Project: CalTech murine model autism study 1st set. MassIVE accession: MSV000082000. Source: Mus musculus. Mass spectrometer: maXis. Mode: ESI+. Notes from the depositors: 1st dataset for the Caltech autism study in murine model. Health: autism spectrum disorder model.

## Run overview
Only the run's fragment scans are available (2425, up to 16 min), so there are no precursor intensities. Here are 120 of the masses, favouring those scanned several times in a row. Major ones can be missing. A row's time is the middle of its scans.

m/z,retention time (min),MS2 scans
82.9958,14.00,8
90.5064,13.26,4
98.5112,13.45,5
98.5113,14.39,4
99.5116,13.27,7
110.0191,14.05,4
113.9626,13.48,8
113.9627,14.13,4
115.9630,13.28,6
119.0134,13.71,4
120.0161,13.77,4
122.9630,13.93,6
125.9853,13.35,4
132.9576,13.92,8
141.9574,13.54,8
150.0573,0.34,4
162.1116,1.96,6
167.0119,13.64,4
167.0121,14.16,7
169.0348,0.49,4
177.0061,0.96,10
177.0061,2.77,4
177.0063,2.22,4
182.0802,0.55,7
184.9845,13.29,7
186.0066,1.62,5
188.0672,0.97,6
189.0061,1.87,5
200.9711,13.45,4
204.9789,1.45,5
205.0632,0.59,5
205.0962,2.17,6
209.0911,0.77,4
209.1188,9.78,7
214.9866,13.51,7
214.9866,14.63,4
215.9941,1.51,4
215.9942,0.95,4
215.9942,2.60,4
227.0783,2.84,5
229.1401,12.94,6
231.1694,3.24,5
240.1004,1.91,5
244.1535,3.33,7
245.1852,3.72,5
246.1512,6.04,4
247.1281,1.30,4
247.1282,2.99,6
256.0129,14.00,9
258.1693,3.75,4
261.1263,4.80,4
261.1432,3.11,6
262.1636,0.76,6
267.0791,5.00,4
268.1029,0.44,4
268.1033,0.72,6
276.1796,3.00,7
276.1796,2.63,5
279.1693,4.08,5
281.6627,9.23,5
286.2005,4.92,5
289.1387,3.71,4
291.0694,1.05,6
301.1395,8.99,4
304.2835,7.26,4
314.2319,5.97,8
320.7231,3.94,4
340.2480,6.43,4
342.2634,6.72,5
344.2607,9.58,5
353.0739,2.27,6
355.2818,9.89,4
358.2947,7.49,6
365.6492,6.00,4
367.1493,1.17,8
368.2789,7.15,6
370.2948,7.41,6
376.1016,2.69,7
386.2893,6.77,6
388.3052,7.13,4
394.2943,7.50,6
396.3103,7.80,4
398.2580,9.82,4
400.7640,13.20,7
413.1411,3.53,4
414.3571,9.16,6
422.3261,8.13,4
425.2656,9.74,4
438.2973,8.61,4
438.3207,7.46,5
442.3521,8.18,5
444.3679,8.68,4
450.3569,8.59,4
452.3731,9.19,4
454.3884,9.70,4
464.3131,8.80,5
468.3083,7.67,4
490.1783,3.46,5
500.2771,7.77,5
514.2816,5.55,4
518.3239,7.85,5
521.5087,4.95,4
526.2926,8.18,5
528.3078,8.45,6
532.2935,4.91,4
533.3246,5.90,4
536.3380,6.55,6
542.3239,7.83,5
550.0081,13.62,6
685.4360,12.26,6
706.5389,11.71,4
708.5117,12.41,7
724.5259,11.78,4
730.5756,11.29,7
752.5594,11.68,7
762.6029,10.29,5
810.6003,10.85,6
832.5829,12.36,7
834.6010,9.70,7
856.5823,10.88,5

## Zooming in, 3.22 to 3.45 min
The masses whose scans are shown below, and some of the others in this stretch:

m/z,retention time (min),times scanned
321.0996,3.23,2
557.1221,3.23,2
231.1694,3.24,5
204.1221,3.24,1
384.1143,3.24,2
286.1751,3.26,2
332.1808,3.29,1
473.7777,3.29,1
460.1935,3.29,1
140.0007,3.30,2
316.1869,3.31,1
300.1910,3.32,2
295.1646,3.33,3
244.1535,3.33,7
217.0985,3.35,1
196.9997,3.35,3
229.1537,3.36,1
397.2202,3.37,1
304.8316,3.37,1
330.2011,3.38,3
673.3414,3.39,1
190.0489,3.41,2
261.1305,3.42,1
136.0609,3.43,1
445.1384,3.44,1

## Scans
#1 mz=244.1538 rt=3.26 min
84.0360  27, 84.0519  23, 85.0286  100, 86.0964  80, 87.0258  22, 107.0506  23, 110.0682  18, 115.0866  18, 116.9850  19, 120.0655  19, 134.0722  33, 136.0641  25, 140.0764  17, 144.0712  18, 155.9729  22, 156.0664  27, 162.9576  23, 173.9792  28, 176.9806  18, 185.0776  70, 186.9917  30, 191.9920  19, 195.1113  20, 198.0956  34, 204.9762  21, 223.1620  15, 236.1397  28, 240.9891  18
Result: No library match. Formula: undetermined. Fragments with one fitting formula: 86.0964 C5H12N+, 85.0286 C4H5O2+.

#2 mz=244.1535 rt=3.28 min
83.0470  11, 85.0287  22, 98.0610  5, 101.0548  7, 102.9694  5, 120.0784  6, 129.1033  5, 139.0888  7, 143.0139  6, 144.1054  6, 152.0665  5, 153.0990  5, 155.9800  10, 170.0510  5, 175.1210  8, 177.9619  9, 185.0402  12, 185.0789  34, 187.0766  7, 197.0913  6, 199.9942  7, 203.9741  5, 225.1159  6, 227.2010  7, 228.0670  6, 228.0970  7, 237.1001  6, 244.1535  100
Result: Ion formula probably C12H22NO4+.

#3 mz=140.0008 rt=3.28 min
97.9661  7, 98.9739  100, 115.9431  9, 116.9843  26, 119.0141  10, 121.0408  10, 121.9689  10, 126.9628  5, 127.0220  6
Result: The ion is C2H6NO4S+. A better scan would help confirm this.
Fragment ions: 98.9739 = H3O4S+ (loss of C2H3N)

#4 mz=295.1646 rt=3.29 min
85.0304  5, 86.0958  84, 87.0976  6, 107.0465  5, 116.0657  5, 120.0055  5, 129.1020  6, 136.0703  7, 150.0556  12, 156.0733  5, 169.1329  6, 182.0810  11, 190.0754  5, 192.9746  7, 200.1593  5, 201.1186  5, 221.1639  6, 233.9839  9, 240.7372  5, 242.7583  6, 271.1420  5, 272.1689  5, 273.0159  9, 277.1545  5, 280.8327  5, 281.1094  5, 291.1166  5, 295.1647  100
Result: Likely formula C15H22N2O4 ([M+H]+, ion C15H23N2O4+). Likely class: Carboxylic acids and derivatives.
Possible structures for C15H22N2O4 [M+H]+ (probability): H-Leu-Tyr-OH, CC(C)CC(N)C(=O)NC(Cc1ccc(O)cc1)C(=O)O (32%); Ile-Tyr, CCC(C)C(N)C(=O)NC(Cc1ccc(O)cc1)C(=O)O (10%); none of these (58%)
Fragment ions: 295.1647 = C15H23N2O4+ (precursor); 277.1545 = C15H21N2O3+ (loss of H2O); 221.1639 = C13H21N2O+ (loss of C2H2O3); 182.0810 = C9H12NO3+; 169.1329 = C9H17N2O+; 150.0556 = C8H8NO2+; 129.1020 = C6H13N2O+; 86.0958 = C5H12N+

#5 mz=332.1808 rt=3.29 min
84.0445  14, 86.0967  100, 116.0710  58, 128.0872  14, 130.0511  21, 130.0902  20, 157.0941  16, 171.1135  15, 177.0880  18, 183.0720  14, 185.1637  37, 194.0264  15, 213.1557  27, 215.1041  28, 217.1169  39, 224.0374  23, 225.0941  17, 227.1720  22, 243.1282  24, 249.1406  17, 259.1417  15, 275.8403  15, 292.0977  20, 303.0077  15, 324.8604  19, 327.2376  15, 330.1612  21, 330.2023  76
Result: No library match. Formula: undetermined. Fragments with one fitting formula: 116.0710 C5H10NO2+, 86.0967 C5H12N+, 84.0445 C4H6NO+.

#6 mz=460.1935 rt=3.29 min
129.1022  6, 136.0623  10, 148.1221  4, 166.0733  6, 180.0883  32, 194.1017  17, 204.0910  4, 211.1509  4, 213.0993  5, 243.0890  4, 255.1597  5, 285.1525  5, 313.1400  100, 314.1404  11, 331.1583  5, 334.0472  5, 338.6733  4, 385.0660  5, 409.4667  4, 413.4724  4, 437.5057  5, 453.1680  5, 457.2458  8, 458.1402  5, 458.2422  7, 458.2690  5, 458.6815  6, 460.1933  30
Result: Tentatively 5-methyltetrahydrofolic acid, CN1c2c(nc(N)[nH]c2=O)NCC1CNc1ccc(C(=O)NC(CCC(=O)O)C(=O)O)cc1 (C20H25N7O6, [M+H]+). Likely class: Pteridines and derivatives.
Possible structures for C20H25N7O6 [M+H]+ (probability): 5-methyltetrahydrofolic acid, CN1c2c(nc(N)[nH]c2=O)NCC1CNc1ccc(C(=O)NC(CCC(=O)O)C(=O)O)cc1 (58%); Nc1nc2c(c(=O)[nH]1)NC(CCNc1ccc(C(=O)NC(CCC(=O)O)C(=O)O)cc1)CN2 (15%); none of these (27%)
Fragment ions: 460.1933 = C20H26N7O6+ (precursor); 314.1404 = C19H16N5+; 243.0890 = C17H11N2+; 129.1022 = C6H13N2O+

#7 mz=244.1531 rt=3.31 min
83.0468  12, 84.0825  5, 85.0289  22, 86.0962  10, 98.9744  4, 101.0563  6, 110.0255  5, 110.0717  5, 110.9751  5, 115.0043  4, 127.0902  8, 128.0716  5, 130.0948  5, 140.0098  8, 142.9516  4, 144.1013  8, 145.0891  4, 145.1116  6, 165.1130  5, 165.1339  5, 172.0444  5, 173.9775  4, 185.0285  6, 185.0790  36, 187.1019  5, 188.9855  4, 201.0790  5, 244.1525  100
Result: Fragments are those of a acylcarnitine. Mass fits CAR 5:1, C12H21NO4, as [M+H]+.
Fragment ions: 244.1525 = C12H22NO4+ (precursor); 185.0790 = C9H13O4+ (loss of C3H9N); 144.1013 = C7H14NO2+; 86.0962 = C5H12N+; 85.0289 = C4H5O2+

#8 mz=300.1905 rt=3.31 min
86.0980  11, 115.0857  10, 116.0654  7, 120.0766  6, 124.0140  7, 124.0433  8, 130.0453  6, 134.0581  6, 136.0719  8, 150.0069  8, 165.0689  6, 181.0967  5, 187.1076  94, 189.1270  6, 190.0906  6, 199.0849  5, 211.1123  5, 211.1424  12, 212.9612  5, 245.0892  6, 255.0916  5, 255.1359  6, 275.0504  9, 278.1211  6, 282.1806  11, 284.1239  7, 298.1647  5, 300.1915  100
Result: Likely formula C14H25N3O4 ([M+H]+, ion C14H26N3O4+). A better scan would help confirm this.
Possible structures for C14H25N3O4 [M+H]+ (probability): Ile-Pro-Ala, CCC(C)C(N)C(=O)N1CCCC1C(=O)NC(C)C(=O)O (32%); Leu-Pro-Ala, CC(C)CC(N)C(=O)N1CCCC1C(=O)NC(C)C(=O)O (15%); none of these (53%)
Fragment ions: 300.1915 = C14H26N3O4+ (precursor); 282.1806 = C14H24N3O3+ (loss of H2O); 211.1424 = C11H19N2O2+ (loss of C3H7NO2); 189.1270 = C13H17O+; 187.1076 = C8H15N2O3+; 181.0967 = C9H13N2O2+; 165.0689 = C13H9+; 136.0719 = C3H10N3O3+; 134.0581 = C8H8NO+; 124.0140 = C4H2N3O2+; 120.0766 = C3H10N3O2+; 115.0857 = C5H11N2O+

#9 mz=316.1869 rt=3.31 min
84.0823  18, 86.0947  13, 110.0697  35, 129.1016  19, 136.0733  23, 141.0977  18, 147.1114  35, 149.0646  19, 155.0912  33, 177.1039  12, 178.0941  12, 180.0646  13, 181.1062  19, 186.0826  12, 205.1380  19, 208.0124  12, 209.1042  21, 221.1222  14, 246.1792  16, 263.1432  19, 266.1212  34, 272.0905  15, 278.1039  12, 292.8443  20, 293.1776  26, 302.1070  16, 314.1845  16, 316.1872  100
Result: Ion formula probably C14H26N3O5+. This spectrum alone may not be enough to confirm it. Some main peaks are unassigned, so the spectrum may be mixed.

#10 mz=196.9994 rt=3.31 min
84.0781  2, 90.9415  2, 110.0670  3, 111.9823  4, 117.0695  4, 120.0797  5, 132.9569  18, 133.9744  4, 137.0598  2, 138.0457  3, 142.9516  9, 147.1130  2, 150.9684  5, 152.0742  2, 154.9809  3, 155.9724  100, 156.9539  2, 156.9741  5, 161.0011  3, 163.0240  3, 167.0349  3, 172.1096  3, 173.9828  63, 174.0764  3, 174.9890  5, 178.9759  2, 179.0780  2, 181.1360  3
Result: Reads as inorganic or metal-containing ion.

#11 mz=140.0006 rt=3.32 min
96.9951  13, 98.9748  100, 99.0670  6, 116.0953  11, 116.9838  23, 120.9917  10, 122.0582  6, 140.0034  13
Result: Reads as inorganic or metal-containing ion.

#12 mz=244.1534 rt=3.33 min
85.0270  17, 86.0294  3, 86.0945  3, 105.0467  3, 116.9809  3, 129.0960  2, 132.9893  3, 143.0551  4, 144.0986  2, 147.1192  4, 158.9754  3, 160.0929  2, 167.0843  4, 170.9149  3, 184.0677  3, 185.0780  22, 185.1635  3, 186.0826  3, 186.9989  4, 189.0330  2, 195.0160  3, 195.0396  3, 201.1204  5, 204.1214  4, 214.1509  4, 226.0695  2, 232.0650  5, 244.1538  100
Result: The ion is C12H22NO4+.

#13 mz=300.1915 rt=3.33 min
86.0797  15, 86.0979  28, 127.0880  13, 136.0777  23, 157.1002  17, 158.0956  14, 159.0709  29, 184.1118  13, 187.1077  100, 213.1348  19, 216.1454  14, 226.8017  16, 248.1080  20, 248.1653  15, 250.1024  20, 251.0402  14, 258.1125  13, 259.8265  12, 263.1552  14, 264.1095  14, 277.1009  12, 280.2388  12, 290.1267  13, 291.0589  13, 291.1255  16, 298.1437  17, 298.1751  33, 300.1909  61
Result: The ion is C14H26N3O4+. A better scan would help confirm this.

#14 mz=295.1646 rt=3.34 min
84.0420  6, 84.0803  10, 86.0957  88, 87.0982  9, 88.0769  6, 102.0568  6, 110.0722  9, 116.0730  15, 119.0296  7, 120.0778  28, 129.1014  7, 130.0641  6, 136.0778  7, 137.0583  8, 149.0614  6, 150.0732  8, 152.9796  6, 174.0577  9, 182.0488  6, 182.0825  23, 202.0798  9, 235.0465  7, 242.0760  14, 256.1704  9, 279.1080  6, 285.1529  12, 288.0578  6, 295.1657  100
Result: [M+H]+ of C15H22N2O4; a weak lead is H-Leu-Tyr-OH, CC(C)CC(N)C(=O)NC(Cc1ccc(O)cc1)C(=O)O or something close to it. Likely class: Carboxylic acids and derivatives.
Possible structures for C15H22N2O4 [M+H]+ (probability): H-Leu-Tyr-OH, CC(C)CC(N)C(=O)NC(Cc1ccc(O)cc1)C(=O)O (32%); Ile-Tyr, CCC(C)C(N)C(=O)NC(Cc1ccc(O)cc1)C(=O)O (6%); none of these (62%)
Fragment ions: 295.1657 = C15H23N2O4+ (precursor); 137.0583 = C8H9O2+; 130.0641 = C9H8N+; 129.1014 = C6H13N2O+; 86.0957 = C5H12N+; 84.0803 = C5H10N+

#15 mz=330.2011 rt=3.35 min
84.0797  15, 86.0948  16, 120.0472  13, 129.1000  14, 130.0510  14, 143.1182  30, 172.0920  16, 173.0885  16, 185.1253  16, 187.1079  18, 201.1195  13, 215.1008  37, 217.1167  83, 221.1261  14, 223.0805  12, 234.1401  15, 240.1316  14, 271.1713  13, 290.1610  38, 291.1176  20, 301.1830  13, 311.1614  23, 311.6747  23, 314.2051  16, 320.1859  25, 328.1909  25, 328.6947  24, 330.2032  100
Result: Ion formula probably C15H28N3O5+. A better scan would help confirm this.

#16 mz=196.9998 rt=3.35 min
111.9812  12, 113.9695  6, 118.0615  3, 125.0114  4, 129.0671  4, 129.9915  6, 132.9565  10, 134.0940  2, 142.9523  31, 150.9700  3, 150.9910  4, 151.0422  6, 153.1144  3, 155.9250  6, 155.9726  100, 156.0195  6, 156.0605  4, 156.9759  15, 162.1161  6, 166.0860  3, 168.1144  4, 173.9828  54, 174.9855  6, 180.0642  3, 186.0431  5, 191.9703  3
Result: Reads as inorganic or metal-containing ion.

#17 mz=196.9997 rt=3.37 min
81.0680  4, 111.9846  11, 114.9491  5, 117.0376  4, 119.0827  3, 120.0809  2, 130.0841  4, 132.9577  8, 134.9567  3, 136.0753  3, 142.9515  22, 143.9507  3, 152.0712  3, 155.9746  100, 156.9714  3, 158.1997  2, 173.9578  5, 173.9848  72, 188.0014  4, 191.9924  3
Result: Reads as inorganic or metal-containing ion.

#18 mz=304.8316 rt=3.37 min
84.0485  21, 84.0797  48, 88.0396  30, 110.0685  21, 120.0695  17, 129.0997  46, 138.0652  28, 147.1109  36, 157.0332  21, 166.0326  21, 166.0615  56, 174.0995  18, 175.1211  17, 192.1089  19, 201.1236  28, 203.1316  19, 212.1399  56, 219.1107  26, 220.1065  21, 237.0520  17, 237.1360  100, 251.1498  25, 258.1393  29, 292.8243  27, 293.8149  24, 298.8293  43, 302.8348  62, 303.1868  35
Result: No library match. Formula: undetermined. Fragments with one fitting formula: 88.0396 C3H6NO2+, 84.0797 C5H10N+.

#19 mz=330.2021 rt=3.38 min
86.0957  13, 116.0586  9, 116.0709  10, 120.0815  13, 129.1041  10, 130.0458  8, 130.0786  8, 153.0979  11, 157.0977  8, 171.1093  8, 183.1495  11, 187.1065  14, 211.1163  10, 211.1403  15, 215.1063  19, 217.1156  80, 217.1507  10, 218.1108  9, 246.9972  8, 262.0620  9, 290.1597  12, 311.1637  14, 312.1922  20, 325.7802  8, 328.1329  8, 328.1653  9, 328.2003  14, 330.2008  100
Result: Ion formula probably C15H28N3O5+.
Possible structures for C15H27N3O5 [M+H]+ (probability): Leu-Pro-Thr, CC(C)CC(N)C(=O)N1CCCC1C(=O)NC(C(=O)O)C(C)O (19%); Ile-Pro-Thr, CCC(C)C(N)C(=O)N1CCCC1C(=O)NC(C(=O)O)C(C)O (9%); none of these (72%)
Fragment ions: 330.2008 = C15H28N3O5+ (precursor); 312.1922 = C15H26N3O4+ (loss of H2O); 218.1108 = C8H16N3O4+; 217.1156 = C9H17N2O4+; 215.1063 = C14H15O2+; 187.1065 = C8H15N2O3+; 183.1495 = C10H19N2O+; 157.0977 = C7H13N2O2+; 120.0815 = C8H10N+; 116.0709 = C5H10NO2+; 86.0957 = C5H12N+

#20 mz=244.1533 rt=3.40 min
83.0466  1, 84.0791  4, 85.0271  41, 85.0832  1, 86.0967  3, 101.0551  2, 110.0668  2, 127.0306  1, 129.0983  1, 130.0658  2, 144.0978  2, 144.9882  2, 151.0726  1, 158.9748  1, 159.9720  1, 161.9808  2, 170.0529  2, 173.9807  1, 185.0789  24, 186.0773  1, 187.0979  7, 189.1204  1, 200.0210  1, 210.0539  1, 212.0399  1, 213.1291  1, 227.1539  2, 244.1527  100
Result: The ion is C12H22NO4+. Likely class: Fatty Acyls.
Fragment ions: 244.1527 = C12H22NO4+ (precursor); 185.0789 = C9H13O4+ (loss of C3H9N); 130.0658 = C9H8N+; 86.0967 = C5H12N+; 85.0271 = C4H5O2+; 84.0791 = C5H10N+

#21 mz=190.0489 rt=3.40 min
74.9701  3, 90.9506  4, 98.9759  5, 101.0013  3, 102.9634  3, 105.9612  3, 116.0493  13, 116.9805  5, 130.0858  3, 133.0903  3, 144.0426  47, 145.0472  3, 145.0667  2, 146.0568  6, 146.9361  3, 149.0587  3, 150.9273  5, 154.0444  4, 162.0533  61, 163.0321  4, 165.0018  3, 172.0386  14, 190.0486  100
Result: Likely formula C10H7NO3 ([M+H]+, ion C10H8NO3+). A better scan would help confirm this.
Possible structures for C10H7NO3 [M+H]+ (probability): Kynurenic acid, O=C(O)c1cc(=O)c2ccccc2[nH]1 (28%); 8-hydroxy-2-quinolinecarboxylic acid, O=C(O)c1ccc2cccc(O)c2n1 (9%); none of these (63%)
Fragment ions: 190.0486 = C10H8NO3+ (precursor); 172.0386 = C10H6NO2+ (loss of H2O); 162.0533 = C9H8NO2+ (loss of CO); 144.0426 = C9H6NO+ (loss of CH2O2); 116.0493 = C8H6N+ (loss of C2H2O3)

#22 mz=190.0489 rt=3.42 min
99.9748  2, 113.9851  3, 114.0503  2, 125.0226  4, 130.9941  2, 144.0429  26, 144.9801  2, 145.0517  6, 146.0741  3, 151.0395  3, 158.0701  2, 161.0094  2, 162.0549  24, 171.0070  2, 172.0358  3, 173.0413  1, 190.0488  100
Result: Likely formula C10H7NO3 ([M+H]+, ion C10H8NO3+).
Fragment ions: 190.0488 = C10H8NO3+ (precursor); 162.0549 = C9H8NO2+ (loss of CO); 151.0395 = C8H7O3+ (loss of C2HN); 144.0429 = C9H6NO+ (loss of CH2O2); 125.0226 = C6H5O3+ (loss of C4H3N)

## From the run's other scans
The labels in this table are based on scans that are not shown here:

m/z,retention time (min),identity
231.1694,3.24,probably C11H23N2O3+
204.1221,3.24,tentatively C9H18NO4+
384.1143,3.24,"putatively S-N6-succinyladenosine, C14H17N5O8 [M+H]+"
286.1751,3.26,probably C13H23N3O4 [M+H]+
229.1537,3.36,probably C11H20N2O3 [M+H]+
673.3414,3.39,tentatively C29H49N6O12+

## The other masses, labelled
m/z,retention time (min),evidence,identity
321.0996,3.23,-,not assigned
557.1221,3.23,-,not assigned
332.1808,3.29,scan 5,not assigned
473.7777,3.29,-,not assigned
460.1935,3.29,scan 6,"tentatively 5-methyltetrahydrofolic acid, C20H25N7O6 [M+H]+"
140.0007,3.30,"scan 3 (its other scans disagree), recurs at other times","probably C2H6NO4S+ (perhaps background, or a peak's tail)"
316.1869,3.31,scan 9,tentatively C14H26N3O5+ (the spectrum may be mixed)
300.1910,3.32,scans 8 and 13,probably C14H25N3O4 [M+H]+
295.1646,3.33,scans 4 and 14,"tentatively H-Leu-Tyr-OH or an isomer, C15H22N2O4 [M+H]+"
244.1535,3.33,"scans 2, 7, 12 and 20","CAR 5:1, C12H21NO4 [M+H]+"
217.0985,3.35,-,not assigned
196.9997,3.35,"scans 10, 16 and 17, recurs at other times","probably an inorganic or metal-containing ion (perhaps background, or a peak's tail)"
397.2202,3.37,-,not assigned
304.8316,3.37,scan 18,not assigned
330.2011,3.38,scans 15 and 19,tentatively C15H28N3O5+
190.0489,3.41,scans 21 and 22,probably C10H7NO3 [M+H]+
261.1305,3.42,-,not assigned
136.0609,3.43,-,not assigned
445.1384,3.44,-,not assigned